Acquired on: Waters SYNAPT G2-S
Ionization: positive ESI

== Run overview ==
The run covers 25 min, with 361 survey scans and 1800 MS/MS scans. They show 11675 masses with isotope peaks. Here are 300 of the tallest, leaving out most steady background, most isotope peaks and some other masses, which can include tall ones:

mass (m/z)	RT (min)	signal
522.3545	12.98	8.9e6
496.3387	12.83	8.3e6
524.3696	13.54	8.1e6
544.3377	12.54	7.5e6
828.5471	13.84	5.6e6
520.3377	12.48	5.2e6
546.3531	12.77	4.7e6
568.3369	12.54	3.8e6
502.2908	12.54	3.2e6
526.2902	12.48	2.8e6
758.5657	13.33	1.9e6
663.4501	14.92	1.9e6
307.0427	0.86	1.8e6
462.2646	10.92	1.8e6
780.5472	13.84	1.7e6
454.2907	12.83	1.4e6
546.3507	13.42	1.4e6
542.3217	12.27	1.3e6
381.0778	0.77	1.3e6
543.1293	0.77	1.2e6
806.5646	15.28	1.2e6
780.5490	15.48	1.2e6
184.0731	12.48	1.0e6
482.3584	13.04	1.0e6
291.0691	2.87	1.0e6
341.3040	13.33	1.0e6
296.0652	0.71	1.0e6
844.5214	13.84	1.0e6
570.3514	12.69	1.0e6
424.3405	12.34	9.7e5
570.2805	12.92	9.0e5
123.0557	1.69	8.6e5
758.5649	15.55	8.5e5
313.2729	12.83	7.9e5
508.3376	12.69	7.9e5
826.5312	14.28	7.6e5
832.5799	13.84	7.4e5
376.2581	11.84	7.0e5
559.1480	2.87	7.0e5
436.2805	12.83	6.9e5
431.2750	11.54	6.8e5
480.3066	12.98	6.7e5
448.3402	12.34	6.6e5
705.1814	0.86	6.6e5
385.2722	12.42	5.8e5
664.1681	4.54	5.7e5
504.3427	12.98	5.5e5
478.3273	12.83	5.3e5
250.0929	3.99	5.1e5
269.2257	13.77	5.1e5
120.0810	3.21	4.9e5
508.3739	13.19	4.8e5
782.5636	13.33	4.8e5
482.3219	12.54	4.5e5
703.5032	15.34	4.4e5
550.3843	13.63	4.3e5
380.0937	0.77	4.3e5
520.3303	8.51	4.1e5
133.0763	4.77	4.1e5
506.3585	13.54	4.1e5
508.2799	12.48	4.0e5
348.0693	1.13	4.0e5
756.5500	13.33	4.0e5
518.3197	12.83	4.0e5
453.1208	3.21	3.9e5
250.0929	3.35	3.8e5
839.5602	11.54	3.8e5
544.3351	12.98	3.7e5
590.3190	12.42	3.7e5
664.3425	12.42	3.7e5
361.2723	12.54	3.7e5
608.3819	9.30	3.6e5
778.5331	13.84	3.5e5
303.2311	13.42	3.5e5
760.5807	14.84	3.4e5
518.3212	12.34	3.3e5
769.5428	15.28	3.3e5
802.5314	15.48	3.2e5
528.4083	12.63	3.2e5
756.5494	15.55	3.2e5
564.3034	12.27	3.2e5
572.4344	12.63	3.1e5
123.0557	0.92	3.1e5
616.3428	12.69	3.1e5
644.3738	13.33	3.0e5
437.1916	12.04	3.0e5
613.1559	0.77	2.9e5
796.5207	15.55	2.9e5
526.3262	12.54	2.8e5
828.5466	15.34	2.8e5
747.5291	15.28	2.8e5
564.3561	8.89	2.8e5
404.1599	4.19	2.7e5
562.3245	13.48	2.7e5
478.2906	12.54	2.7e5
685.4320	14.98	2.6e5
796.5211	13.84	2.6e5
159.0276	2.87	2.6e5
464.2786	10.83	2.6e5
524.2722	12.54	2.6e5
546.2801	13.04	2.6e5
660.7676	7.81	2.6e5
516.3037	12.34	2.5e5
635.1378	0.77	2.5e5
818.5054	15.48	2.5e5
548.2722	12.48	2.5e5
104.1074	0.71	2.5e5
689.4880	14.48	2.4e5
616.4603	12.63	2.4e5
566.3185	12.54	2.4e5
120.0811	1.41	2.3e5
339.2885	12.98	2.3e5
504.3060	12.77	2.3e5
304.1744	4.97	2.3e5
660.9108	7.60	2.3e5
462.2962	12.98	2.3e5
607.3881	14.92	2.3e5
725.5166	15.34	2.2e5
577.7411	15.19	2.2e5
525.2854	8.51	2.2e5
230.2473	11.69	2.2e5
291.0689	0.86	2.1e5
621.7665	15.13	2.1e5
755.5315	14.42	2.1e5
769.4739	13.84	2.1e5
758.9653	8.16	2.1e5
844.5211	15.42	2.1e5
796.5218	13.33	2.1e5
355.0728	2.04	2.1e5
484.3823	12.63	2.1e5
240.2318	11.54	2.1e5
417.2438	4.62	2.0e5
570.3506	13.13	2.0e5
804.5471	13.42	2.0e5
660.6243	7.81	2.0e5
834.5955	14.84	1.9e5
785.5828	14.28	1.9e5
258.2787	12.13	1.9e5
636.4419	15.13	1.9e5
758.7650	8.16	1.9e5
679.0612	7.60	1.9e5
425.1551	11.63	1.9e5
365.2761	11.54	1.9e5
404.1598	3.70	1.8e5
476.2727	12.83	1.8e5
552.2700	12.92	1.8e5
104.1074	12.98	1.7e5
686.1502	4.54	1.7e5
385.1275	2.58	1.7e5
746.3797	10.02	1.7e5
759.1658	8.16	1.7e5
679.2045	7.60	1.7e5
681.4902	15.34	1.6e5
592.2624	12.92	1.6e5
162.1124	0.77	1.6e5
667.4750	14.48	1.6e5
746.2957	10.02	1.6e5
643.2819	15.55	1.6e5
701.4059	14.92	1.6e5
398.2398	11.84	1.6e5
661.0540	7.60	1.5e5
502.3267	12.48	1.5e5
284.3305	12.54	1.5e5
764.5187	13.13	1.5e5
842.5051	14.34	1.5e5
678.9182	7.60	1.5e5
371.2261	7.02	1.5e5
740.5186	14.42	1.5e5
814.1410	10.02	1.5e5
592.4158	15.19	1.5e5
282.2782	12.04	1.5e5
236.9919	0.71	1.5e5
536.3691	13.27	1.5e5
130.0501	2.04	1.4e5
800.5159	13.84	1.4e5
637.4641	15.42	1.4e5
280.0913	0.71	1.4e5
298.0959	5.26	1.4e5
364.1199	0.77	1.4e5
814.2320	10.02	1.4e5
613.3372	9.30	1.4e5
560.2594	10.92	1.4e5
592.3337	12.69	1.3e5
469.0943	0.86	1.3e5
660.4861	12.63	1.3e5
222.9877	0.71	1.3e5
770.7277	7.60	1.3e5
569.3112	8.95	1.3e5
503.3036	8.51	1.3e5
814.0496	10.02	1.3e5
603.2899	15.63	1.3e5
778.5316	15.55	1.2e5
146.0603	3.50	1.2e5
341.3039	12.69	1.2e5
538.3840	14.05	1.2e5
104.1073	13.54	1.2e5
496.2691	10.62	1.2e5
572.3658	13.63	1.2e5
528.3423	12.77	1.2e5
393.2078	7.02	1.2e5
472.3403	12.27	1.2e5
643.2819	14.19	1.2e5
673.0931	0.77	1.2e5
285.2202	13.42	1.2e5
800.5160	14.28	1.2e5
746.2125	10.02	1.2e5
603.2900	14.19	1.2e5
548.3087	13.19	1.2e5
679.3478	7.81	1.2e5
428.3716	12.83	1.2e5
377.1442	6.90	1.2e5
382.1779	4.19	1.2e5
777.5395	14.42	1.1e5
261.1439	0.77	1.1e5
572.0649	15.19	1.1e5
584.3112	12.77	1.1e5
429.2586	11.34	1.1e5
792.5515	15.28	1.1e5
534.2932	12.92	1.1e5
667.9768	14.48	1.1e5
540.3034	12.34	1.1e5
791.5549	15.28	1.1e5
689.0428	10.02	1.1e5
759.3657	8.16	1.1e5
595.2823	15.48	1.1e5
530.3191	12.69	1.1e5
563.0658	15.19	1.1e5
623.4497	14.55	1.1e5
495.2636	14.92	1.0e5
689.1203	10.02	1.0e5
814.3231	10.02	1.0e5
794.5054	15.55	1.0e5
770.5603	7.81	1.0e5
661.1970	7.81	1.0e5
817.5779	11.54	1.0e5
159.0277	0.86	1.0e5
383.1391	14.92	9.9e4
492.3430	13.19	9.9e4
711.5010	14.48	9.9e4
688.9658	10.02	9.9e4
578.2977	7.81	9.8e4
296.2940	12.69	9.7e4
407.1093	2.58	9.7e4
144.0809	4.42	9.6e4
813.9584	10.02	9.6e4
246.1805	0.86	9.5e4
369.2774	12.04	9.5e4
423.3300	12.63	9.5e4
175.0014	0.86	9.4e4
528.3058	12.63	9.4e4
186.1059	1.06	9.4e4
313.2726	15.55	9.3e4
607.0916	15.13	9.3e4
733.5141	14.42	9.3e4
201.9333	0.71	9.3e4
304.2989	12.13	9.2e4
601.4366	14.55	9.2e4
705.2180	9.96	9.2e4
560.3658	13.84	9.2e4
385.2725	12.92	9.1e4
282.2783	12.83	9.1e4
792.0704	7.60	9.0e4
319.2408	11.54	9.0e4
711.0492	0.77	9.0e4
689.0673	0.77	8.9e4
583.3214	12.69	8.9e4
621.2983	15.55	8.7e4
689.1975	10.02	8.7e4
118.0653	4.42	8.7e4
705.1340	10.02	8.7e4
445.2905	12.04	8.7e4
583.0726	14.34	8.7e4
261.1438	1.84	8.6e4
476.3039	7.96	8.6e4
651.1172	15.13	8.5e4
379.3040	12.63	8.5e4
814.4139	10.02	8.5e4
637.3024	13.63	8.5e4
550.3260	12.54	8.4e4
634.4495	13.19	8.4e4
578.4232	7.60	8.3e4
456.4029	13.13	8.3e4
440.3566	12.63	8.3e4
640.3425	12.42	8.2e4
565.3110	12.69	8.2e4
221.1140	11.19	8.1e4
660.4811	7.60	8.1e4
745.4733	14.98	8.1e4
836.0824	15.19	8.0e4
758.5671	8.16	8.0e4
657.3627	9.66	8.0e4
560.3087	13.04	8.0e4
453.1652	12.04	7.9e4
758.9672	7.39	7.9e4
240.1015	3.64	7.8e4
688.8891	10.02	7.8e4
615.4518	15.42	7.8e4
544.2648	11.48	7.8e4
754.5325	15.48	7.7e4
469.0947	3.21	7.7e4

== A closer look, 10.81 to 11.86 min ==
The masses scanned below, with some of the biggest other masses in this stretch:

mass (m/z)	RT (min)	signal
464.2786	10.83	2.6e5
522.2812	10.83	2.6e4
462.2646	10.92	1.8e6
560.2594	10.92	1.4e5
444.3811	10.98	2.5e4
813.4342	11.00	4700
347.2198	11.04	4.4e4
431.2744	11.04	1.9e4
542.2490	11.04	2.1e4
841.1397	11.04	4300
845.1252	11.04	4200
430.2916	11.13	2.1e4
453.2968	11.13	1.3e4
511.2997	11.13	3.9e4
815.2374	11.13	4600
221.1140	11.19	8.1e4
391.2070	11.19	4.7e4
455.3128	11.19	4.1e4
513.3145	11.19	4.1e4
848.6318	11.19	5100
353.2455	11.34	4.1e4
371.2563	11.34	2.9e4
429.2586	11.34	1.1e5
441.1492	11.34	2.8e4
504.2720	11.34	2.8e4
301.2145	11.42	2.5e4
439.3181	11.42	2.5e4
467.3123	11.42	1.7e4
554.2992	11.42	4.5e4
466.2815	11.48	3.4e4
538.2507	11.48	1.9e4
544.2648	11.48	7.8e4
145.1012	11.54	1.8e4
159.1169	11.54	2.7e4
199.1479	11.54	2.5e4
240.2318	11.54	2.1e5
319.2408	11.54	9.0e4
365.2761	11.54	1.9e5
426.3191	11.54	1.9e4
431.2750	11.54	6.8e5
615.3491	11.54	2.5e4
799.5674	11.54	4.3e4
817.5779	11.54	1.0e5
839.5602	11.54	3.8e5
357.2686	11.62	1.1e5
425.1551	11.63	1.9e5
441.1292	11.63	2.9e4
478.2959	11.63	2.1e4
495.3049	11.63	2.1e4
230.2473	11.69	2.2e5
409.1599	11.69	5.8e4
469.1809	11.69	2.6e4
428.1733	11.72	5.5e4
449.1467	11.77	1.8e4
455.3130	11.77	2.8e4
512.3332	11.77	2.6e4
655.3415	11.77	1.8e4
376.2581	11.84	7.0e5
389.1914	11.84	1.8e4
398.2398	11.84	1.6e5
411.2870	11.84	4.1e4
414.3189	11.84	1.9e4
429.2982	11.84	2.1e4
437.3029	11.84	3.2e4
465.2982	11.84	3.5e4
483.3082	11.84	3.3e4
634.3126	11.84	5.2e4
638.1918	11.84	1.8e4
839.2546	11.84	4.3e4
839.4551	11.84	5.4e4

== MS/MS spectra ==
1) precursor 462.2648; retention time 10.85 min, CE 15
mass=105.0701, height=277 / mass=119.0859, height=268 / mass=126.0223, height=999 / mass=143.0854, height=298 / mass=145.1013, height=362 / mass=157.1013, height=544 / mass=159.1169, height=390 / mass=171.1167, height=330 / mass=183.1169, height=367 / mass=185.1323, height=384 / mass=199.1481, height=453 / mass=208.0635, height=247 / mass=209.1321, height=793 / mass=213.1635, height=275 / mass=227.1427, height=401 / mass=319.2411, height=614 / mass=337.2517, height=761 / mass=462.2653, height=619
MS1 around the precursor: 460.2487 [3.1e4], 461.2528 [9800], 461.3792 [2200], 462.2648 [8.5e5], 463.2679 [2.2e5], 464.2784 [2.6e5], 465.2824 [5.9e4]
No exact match. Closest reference: FA 22:6 amide of taurine ([M+H]+ 436.2516), shifted by +26.0157 (+C2H2). (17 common, 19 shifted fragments) So [M+H]+ of C26H39NO4S. Most simply C2H2 more (two carbons and a double bond), position undetermined. The formula is firmer than the structure.
Assigned peaks:
  462.2653 precursor
  337.2517 C24H33O+
  319.2411 C24H31+
  213.1635 C16H21+
  209.1321 C16H17+
  199.1481 C15H19+
  185.1323 C14H17+
  183.1169 C14H15+
  171.1167 C13H15+
  159.1169 C12H15+
  157.1013 C12H13+
  145.1013 C11H13+
  143.0854 C11H11+
  126.0223 C2H8NO3S+
  119.0859 C9H11+
  105.0701 C8H9+

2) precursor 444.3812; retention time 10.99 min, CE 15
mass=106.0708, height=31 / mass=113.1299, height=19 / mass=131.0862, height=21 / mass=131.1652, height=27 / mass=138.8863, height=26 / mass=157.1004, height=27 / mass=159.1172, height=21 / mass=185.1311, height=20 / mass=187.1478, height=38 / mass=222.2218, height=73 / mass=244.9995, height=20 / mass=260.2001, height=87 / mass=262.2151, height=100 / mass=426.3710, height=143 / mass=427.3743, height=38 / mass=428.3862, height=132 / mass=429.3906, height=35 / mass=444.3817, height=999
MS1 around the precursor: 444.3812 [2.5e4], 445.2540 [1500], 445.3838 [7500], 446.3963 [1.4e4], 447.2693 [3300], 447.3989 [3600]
By mass alone: 159.1172 C12H15+, 131.0862 C10H11+. Formula: undetermined. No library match.

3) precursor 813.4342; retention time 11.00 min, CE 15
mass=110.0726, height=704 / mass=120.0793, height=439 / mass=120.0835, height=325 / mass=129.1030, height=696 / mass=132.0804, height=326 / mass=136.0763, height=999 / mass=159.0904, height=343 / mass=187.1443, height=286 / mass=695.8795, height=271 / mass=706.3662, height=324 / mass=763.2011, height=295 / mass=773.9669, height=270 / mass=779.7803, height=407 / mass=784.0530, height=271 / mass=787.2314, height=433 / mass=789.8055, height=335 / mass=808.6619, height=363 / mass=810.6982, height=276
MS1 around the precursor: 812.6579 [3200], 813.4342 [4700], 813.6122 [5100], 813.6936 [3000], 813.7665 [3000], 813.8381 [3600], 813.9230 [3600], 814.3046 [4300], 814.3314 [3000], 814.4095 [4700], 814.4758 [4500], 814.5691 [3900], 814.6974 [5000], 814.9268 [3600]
By mass alone: 136.0763 C8H10NO+, 132.0804 C9H10N+, 129.1030 C6H13N2O+. Formula: undetermined. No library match. The spectrum may be mixed.

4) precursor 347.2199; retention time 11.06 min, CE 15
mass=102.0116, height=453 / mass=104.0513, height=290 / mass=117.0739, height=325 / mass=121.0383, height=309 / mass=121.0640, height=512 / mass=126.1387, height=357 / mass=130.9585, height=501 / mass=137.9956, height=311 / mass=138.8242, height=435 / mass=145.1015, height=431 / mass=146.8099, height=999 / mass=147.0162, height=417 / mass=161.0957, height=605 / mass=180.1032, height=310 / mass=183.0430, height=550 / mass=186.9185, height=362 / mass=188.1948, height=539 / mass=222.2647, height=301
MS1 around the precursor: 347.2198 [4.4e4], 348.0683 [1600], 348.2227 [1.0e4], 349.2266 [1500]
Ion formula C21H31O4+; adduct and structure open. Much of the strong signal is not assigned to this ion.

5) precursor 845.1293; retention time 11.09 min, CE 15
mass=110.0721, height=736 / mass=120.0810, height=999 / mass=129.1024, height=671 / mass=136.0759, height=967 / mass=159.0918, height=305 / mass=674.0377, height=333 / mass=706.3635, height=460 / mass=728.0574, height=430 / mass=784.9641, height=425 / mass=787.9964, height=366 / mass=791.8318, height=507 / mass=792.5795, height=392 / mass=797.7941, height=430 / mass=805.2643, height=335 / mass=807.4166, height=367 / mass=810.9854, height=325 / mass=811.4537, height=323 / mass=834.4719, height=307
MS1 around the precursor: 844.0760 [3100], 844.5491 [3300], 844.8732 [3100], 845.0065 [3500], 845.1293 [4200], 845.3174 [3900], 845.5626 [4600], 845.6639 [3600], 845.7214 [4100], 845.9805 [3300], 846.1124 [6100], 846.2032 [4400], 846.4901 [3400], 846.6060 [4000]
By mass alone: 159.0918 C10H11N2+, 136.0759 C8H10NO+, 129.1024 C6H13N2O+, 120.0810 C8H10N+. Formula: undetermined. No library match. The spectrum may be mixed.

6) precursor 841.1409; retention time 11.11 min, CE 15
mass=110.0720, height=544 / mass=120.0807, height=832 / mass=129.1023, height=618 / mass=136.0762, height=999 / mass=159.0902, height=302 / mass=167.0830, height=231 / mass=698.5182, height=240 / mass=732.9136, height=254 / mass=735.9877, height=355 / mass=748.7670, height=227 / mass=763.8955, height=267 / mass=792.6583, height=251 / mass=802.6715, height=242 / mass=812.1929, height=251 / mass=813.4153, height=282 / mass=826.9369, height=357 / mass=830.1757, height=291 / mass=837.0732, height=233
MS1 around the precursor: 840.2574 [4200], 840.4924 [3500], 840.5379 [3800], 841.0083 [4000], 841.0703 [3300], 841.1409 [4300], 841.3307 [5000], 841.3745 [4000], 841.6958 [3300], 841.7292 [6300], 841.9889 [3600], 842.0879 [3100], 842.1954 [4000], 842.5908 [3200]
By mass alone: 136.0762 C8H10NO+, 129.1023 C6H13N2O+, 120.0807 C8H10N+. Formula: undetermined. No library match. The spectrum may be mixed.

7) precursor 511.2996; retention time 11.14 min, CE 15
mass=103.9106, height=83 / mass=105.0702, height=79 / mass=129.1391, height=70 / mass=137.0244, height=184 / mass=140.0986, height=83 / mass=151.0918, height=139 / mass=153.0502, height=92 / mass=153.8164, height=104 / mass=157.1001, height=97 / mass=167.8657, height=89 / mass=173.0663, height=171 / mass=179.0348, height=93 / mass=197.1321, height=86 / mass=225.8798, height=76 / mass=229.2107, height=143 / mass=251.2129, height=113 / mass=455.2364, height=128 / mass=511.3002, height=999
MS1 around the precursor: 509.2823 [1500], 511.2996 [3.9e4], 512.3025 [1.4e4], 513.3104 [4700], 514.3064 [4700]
By mass alone: 129.1391 C7H17N2+, 105.0702 C8H9+. Formula: undetermined. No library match.

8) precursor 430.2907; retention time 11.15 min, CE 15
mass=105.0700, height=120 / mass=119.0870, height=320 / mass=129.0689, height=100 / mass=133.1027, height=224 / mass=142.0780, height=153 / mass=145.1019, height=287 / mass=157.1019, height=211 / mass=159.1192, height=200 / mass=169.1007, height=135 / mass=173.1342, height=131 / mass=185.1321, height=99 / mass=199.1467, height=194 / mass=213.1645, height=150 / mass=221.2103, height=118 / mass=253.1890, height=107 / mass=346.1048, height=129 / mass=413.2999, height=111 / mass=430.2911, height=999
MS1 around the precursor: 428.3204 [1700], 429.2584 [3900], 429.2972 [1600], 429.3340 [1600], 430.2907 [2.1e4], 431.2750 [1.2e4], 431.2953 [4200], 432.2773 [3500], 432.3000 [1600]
By mass alone: 169.1007 C13H13+, 157.1019 C12H13+, 145.1019 C11H13+, 105.0700 C8H9+. Formula: undetermined. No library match.

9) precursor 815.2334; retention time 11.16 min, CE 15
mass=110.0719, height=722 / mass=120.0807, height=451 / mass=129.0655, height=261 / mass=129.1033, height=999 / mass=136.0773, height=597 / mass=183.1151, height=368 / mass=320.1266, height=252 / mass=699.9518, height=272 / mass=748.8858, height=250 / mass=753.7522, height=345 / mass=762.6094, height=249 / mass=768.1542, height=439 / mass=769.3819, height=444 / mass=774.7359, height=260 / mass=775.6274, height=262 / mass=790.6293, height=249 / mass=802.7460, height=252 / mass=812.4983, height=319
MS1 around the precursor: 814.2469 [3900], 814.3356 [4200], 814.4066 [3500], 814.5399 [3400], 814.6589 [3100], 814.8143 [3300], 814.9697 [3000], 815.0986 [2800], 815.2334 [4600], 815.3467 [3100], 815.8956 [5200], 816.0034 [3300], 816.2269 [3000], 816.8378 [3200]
By mass alone: 129.0655 C5H9N2O2+, 120.0807 C8H10N+. Formula: undetermined. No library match. The spectrum may be mixed.

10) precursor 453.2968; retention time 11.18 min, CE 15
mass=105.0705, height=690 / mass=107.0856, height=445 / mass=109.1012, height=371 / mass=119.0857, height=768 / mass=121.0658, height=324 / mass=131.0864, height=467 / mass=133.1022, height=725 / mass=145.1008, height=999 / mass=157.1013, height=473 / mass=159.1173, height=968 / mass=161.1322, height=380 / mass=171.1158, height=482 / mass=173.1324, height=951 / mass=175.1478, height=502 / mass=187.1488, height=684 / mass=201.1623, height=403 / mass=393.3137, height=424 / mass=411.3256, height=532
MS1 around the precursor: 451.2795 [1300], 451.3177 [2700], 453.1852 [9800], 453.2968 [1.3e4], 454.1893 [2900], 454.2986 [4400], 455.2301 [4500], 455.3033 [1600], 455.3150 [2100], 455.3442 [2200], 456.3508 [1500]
Tentative composition C29H41O4+. The spectrum may be mixed.
Assigned peaks:
  187.1488 C14H19+
  175.1478 C13H19+
  173.1324 C13H17+
  161.1322 C12H17+
  159.1173 C12H15+
  157.1013 C12H13+
  145.1008 C11H13+
  133.1022 C10H13+
  131.0864 C10H11+
  121.0658 C8H9O+
  119.0857 C9H11+
  109.1012 C8H13+
  107.0856 C8H11+
  105.0705 C8H9+

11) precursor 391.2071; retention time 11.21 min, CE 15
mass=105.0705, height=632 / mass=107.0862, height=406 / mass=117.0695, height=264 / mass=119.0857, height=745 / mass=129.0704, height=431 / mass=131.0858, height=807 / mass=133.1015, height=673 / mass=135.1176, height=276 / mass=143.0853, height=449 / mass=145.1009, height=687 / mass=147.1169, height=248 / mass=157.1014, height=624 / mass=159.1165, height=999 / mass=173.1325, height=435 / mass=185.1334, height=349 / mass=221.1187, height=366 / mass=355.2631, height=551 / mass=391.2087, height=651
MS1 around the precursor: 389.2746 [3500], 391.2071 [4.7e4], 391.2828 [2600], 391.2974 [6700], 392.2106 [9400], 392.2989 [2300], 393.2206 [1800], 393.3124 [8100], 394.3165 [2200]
By mass alone: 173.1325 C13H17+, 159.1165 C12H15+, 157.1014 C12H13+, 147.1169 C11H15+, 145.1009 C11H13+, 143.0853 C11H11+, 135.1176 C10H15+, 133.1015 C10H13+, 131.0858 C10H11+, 129.0704 C10H9+, 119.0857 C9H11+, 117.0695 C9H9+, 107.0862 C8H11+, 105.0705 C8H9+. Formula candidates: C20H32NaO6+ 0.24. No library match.

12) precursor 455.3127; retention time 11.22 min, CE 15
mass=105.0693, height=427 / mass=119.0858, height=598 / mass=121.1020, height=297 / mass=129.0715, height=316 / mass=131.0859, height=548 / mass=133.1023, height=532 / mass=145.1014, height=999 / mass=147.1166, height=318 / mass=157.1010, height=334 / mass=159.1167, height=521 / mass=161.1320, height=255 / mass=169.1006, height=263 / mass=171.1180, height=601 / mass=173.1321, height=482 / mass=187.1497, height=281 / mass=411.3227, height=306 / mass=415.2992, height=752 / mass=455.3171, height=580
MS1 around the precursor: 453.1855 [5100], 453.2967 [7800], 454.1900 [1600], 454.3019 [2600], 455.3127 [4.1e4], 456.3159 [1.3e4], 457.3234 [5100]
Tentative composition C29H43O4+.
Assigned peaks:
  455.3171 precursor
  173.1321 C13H17+
  171.1180 C13H15+
  169.1006 C13H13+
  161.1320 C12H17+
  159.1167 C12H15+
  157.1010 C12H13+
  147.1166 C11H15+
  145.1014 C11H13+
  133.1023 C10H13+
  131.0859 C10H11+
  121.1020 C9H13+
  119.0858 C9H11+
  105.0693 C8H9+

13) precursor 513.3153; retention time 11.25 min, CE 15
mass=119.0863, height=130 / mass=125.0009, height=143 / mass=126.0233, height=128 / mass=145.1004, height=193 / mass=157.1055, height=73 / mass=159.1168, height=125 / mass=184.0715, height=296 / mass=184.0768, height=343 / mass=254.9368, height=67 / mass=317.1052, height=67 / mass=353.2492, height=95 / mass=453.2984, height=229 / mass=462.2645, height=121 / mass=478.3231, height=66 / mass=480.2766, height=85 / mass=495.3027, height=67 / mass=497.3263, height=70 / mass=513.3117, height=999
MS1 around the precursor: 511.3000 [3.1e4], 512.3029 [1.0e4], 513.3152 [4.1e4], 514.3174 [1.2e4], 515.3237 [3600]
Mass differences fit C2H4O2 to 453.2984. By mass alone: 159.1168 C12H15+, 119.0863 C9H11+. Formula: undetermined. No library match.

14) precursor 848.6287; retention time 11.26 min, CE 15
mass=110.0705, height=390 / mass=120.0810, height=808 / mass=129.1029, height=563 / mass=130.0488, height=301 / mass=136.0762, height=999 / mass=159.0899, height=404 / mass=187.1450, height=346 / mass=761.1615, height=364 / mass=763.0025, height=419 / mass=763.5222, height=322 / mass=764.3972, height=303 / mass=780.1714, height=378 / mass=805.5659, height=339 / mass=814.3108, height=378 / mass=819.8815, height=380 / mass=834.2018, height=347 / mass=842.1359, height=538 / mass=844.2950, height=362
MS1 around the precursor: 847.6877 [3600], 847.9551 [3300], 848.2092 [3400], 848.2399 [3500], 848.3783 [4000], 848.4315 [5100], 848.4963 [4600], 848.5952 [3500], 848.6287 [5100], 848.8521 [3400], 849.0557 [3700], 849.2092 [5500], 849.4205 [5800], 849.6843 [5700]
By mass alone: 136.0762 C8H10NO+, 129.1029 C6H13N2O+, 120.0810 C8H10N+. Formula: undetermined. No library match. The spectrum may be mixed.

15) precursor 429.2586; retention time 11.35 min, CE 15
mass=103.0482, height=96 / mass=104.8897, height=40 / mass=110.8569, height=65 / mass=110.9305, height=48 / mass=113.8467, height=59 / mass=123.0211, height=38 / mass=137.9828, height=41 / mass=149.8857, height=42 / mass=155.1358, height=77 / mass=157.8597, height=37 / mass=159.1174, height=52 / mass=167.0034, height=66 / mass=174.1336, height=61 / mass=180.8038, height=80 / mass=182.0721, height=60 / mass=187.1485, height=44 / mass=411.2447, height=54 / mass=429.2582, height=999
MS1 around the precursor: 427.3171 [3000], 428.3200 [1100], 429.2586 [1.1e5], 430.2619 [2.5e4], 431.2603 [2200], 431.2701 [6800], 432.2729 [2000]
By mass alone: 159.1174 C12H15+. Formula: undetermined. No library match.

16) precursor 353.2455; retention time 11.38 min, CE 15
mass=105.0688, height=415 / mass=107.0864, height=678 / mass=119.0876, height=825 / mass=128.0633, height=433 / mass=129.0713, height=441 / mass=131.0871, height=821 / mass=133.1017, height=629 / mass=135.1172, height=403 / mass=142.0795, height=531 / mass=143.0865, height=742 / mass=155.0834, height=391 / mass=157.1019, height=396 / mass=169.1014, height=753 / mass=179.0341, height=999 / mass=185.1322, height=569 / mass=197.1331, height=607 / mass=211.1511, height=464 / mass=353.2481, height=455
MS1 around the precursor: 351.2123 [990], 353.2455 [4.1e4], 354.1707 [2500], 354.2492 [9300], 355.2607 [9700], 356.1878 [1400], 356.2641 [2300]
Tentative composition C24H33O2+.

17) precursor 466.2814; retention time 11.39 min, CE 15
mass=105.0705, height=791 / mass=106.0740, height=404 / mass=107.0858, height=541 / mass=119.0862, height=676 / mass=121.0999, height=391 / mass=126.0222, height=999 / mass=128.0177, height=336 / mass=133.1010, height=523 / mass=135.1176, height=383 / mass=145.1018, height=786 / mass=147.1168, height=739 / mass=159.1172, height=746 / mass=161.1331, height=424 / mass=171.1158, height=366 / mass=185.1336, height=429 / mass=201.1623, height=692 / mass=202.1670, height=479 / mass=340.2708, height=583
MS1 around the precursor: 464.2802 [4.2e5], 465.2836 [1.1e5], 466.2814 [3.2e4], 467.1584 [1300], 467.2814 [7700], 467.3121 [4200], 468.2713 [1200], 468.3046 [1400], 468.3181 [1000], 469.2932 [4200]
By mass alone: 161.1331 C12H17+, 159.1172 C12H15+, 147.1168 C11H15+, 145.1018 C11H13+, 135.1176 C10H15+, 133.1010 C10H13+, 119.0862 C9H11+, 107.0858 C8H11+, 105.0705 C8H9+. Formula: undetermined. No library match.

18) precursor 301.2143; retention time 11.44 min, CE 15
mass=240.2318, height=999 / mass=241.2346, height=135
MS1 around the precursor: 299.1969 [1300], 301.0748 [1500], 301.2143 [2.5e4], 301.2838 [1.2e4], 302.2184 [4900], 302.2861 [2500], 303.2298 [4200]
Ion formula C20H29O2+; adduct and structure open. A better scan would help confirm this. Much of the strong signal is not assigned to this ion.

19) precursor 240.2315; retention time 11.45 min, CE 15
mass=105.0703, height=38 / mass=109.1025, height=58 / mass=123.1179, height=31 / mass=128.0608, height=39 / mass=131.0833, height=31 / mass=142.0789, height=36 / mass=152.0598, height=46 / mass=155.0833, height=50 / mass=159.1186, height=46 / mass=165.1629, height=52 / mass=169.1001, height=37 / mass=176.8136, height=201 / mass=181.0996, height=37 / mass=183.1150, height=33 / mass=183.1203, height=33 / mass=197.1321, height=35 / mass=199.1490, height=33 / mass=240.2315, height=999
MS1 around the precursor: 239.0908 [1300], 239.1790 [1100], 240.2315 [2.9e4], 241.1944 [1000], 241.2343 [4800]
Ion formula C15H30NO+; adduct and structure open. A better scan would help confirm this.

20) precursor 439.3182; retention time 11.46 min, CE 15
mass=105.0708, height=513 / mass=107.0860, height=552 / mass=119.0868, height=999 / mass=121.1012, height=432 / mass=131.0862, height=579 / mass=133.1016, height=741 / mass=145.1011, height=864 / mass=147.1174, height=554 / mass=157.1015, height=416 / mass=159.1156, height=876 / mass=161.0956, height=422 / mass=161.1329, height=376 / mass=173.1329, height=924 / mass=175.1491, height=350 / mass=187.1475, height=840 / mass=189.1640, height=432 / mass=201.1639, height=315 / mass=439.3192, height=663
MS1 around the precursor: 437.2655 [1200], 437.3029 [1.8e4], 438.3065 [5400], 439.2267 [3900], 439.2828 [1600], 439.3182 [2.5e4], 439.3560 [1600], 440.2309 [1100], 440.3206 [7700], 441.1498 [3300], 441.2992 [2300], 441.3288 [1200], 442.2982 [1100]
Ion formula C29H43O3+; adduct and structure open.
Assigned peaks:
  439.3192 precursor
  201.1639 C15H21+
  189.1640 C14H21+
  187.1475 C14H19+
  175.1491 C13H19+
  173.1329 C13H17+
  161.1329 C12H17+
  161.0956 C11H13O+
  157.1015 C12H13+
  147.1174 C11H15+
  145.1011 C11H13+
  133.1016 C10H13+
  131.0862 C10H11+
  121.1012 C9H13+
  107.0860 C8H11+
  105.0708 C8H9+

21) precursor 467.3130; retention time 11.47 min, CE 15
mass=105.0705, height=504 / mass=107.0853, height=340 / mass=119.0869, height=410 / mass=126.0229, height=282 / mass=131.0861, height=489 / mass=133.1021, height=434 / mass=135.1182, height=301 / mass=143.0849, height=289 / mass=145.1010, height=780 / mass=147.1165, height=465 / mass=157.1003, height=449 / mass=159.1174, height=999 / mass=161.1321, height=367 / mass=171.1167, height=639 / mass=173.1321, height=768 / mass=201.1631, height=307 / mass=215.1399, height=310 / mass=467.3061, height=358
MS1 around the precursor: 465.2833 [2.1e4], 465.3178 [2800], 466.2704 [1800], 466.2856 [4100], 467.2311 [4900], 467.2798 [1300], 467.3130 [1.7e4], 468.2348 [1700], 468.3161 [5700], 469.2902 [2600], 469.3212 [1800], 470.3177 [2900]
Ion formula C30H43O4+; adduct and structure open. Class: Prenol lipids.
Assigned peaks:
  201.1631 C15H21+
  173.1321 C13H17+
  171.1167 C13H15+
  161.1321 C12H17+
  159.1174 C12H15+
  147.1165 C11H15+
  145.1010 C11H13+
  143.0849 C11H11+
  133.1021 C10H13+
  131.0861 C10H11+
  107.0853 C8H11+
  105.0705 C8H9+

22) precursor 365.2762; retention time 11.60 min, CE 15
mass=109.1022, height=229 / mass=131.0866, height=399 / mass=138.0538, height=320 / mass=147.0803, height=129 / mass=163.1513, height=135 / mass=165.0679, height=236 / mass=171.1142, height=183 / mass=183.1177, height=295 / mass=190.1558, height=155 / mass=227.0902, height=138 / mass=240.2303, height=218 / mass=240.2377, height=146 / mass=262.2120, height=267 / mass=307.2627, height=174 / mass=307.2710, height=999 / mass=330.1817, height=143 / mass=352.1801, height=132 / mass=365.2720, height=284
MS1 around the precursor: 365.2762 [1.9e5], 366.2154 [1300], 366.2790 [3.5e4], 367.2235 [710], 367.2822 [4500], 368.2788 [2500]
Tentative composition C19H38N2NaO3+. A better scan would help confirm this.

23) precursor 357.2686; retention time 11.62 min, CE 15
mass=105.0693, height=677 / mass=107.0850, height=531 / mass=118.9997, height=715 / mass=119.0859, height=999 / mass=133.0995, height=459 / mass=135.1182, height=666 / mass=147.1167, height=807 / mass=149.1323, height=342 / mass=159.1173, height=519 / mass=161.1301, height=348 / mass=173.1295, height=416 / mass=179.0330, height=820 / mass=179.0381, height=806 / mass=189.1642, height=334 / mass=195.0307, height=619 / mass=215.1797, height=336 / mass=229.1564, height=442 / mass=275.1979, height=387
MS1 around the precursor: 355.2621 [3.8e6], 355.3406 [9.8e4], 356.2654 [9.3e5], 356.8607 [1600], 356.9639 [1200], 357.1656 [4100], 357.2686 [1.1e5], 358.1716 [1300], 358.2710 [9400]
By mass alone: 149.1323 C11H17+, 147.1167 C11H15+, 119.0859 C9H11+, 107.0850 C8H11+, 105.0693 C8H9+. Formula: undetermined. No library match.

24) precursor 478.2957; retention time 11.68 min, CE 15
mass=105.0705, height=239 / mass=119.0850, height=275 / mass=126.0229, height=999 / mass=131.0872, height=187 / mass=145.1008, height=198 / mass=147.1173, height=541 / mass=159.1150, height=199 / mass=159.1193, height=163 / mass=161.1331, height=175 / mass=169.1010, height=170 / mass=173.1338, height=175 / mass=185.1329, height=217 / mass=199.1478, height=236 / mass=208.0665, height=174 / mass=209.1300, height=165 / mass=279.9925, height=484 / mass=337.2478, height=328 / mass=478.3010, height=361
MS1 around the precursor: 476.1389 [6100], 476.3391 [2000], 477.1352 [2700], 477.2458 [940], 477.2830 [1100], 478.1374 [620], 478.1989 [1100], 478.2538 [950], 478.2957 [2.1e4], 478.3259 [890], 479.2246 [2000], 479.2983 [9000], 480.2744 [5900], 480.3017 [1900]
Tentative composition C27H44NO4S+.
Assigned peaks:
  478.3010 precursor
  199.1478 C15H19+
  185.1329 C14H17+
  169.1010 C13H13+
  161.1331 C12H17+
  147.1173 C11H15+
  145.1008 C11H13+
  126.0229 C2H8NO3S+
  119.0850 C9H11+
  105.0705 C8H9+

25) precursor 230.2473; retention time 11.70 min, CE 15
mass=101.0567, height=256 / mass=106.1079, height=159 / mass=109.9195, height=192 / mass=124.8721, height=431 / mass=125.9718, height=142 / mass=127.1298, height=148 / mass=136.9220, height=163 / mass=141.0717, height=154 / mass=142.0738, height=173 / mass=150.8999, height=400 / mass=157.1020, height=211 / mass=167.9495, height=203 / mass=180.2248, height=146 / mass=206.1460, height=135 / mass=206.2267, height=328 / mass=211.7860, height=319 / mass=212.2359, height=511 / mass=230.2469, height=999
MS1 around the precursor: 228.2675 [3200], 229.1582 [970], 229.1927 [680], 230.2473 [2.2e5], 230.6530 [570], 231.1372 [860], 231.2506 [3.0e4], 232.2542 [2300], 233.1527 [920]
Tentative composition C14H32NO+. Much of the strong signal is not assigned to this ion.

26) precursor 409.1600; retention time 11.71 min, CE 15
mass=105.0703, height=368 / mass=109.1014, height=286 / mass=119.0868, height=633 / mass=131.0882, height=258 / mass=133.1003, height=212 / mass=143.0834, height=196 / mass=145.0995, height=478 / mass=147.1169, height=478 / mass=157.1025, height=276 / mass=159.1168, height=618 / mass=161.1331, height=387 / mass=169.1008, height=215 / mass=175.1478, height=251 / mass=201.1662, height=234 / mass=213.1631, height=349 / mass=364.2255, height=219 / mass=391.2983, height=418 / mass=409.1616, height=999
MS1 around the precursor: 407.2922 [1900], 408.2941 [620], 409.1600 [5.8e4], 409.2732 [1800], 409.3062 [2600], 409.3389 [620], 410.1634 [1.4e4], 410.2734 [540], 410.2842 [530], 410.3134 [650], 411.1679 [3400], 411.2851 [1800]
Tentative composition C22H26NaO6+.
Assigned peaks:
  409.1616 precursor
  213.1631 C16H21+
  175.1478 C13H19+
  169.1008 C13H13+
  161.1331 C12H17+
  159.1168 C12H15+
  147.1169 C11H15+
  109.1014 C8H13+
  105.0703 C8H9+

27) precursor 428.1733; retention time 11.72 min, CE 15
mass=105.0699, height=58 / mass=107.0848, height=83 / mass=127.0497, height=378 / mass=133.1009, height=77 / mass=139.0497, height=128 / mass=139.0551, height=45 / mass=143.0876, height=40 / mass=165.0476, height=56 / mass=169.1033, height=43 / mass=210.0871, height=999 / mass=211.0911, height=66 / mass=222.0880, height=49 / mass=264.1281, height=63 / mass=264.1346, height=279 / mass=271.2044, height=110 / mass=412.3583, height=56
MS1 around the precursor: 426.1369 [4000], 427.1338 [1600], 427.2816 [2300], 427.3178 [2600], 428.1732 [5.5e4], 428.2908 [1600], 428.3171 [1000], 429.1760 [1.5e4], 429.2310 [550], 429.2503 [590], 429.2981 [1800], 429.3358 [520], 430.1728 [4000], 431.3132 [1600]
By mass alone: 139.0497 C6H7N2O2+, 133.1009 C10H13+, 127.0497 C5H7N2O2+, 105.0699 C8H9+. Formula: undetermined. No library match.

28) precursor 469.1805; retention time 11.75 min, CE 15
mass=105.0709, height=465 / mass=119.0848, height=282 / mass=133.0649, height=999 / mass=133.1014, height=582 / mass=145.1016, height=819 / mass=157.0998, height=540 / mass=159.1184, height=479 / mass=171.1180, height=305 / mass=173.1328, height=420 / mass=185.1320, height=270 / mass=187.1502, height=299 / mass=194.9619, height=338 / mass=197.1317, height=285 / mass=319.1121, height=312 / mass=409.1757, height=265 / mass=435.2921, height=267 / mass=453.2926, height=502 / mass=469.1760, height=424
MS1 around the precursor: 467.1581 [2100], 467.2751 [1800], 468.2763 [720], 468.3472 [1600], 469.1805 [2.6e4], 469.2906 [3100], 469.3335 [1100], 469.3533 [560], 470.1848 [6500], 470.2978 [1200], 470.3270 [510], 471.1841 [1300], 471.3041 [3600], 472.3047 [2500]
By mass alone: 173.1328 C13H17+, 145.1016 C11H13+, 133.1014 C10H13+. Formula: undetermined. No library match.

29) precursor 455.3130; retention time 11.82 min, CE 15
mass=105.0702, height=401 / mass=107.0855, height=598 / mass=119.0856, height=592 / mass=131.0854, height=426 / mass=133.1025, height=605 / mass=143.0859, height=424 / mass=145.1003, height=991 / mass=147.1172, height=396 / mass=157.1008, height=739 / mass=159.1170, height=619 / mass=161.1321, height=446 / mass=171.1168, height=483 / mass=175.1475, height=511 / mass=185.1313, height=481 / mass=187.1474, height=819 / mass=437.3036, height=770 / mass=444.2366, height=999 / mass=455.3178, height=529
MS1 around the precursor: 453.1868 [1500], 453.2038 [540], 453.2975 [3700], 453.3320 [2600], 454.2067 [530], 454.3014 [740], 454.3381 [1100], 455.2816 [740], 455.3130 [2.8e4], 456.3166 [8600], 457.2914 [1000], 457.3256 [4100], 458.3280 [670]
Ion formula C29H43O4+; adduct and structure open.
Assigned peaks:
  455.3178 precursor
  437.3036 C29H41O3+ loss of H2O
  175.1475 C13H19+
  171.1168 C13H15+
  161.1321 C12H17+
  159.1170 C12H15+
  157.1008 C12H13+
  147.1172 C11H15+
  143.0859 C11H11+
  131.0854 C10H11+
  119.0856 C9H11+
  107.0855 C8H11+
  105.0702 C8H9+

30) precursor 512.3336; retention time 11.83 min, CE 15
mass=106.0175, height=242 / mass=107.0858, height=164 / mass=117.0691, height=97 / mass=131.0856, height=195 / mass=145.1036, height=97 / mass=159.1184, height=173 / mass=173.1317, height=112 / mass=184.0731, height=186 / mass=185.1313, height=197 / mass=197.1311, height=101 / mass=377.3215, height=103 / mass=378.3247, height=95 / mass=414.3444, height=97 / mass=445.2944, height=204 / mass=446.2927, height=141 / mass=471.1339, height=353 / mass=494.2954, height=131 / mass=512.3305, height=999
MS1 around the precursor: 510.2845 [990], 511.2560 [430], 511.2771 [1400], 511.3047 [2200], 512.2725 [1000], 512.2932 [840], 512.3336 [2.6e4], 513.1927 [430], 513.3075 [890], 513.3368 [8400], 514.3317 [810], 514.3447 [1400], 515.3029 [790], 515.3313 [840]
By mass alone: 131.0856 C10H11+, 107.0858 C8H11+. Formula: undetermined. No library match.

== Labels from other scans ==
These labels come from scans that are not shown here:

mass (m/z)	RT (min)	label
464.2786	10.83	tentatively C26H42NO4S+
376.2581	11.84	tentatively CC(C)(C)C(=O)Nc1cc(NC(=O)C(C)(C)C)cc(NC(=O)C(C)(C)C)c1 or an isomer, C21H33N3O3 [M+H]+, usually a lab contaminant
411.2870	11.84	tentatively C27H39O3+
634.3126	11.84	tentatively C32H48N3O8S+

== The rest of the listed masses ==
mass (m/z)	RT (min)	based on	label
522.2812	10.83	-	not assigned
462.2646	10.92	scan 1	probably C26H39NO4S [M+H]+
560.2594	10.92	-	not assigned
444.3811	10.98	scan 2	not assigned
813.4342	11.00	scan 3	not assigned
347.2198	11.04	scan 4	probably C21H31O4+ (the spectrum may be mixed)
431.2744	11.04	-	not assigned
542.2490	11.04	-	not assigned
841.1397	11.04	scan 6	not assigned
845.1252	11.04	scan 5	not assigned
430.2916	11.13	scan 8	not assigned
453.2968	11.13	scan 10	tentatively C29H41O4+ (the spectrum may be mixed)
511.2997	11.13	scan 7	not assigned
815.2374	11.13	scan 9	not assigned
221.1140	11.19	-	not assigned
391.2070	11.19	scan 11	not assigned
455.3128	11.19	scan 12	tentatively C29H43O4+
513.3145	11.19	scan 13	not assigned
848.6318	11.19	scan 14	not assigned
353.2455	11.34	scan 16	tentatively C24H33O2+
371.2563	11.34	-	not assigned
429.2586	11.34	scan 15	not assigned
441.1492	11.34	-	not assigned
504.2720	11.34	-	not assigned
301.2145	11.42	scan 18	probably C20H29O2+ (the spectrum may be mixed)
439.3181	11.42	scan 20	C29H43O3+
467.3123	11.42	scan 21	C30H43O4+
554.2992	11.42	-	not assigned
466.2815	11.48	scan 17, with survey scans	probably an isotope peak of 464.2804
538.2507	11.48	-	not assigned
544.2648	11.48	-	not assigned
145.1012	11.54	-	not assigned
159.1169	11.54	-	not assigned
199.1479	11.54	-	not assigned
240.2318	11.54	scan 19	probably C15H30NO+
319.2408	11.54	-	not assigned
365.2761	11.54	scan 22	tentatively C19H38N2NaO3+
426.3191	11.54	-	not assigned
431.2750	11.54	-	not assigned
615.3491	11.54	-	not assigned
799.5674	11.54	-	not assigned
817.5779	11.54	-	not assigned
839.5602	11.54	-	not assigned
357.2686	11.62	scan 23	not assigned
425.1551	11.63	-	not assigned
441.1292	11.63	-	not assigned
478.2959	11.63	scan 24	tentatively C27H44NO4S+
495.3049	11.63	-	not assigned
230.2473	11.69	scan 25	tentatively C14H32NO+ (the spectrum may be mixed)
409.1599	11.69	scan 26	tentatively C22H26NaO6+
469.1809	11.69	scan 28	not assigned
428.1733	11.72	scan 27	not assigned
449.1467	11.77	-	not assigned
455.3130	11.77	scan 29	C29H43O4+
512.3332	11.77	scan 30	not assigned
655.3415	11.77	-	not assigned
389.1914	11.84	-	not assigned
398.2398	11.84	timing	probably [M+Na]+ of the molecule that gives 376.2581 (C21H33N3O3), usually a lab contaminant
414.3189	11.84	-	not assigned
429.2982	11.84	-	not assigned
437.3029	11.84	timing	probably an in-source fragment of the molecule that gives 455.3130 (C29H43O4+)
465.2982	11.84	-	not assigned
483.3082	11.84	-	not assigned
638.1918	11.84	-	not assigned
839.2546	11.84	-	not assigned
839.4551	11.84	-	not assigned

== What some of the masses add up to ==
- At 11.84 min, 2 masses probably come from one molecule, tentatively CC(C)(C)C(=O)Nc1cc(NC(=O)C(C)(C)C)cc(NC(=O)C(C)(C)C)c1 or an isomer (C21H33N3O3), usually a lab contaminant: 376.2581 [M+H]+ and 398.2398 [M+Na]+.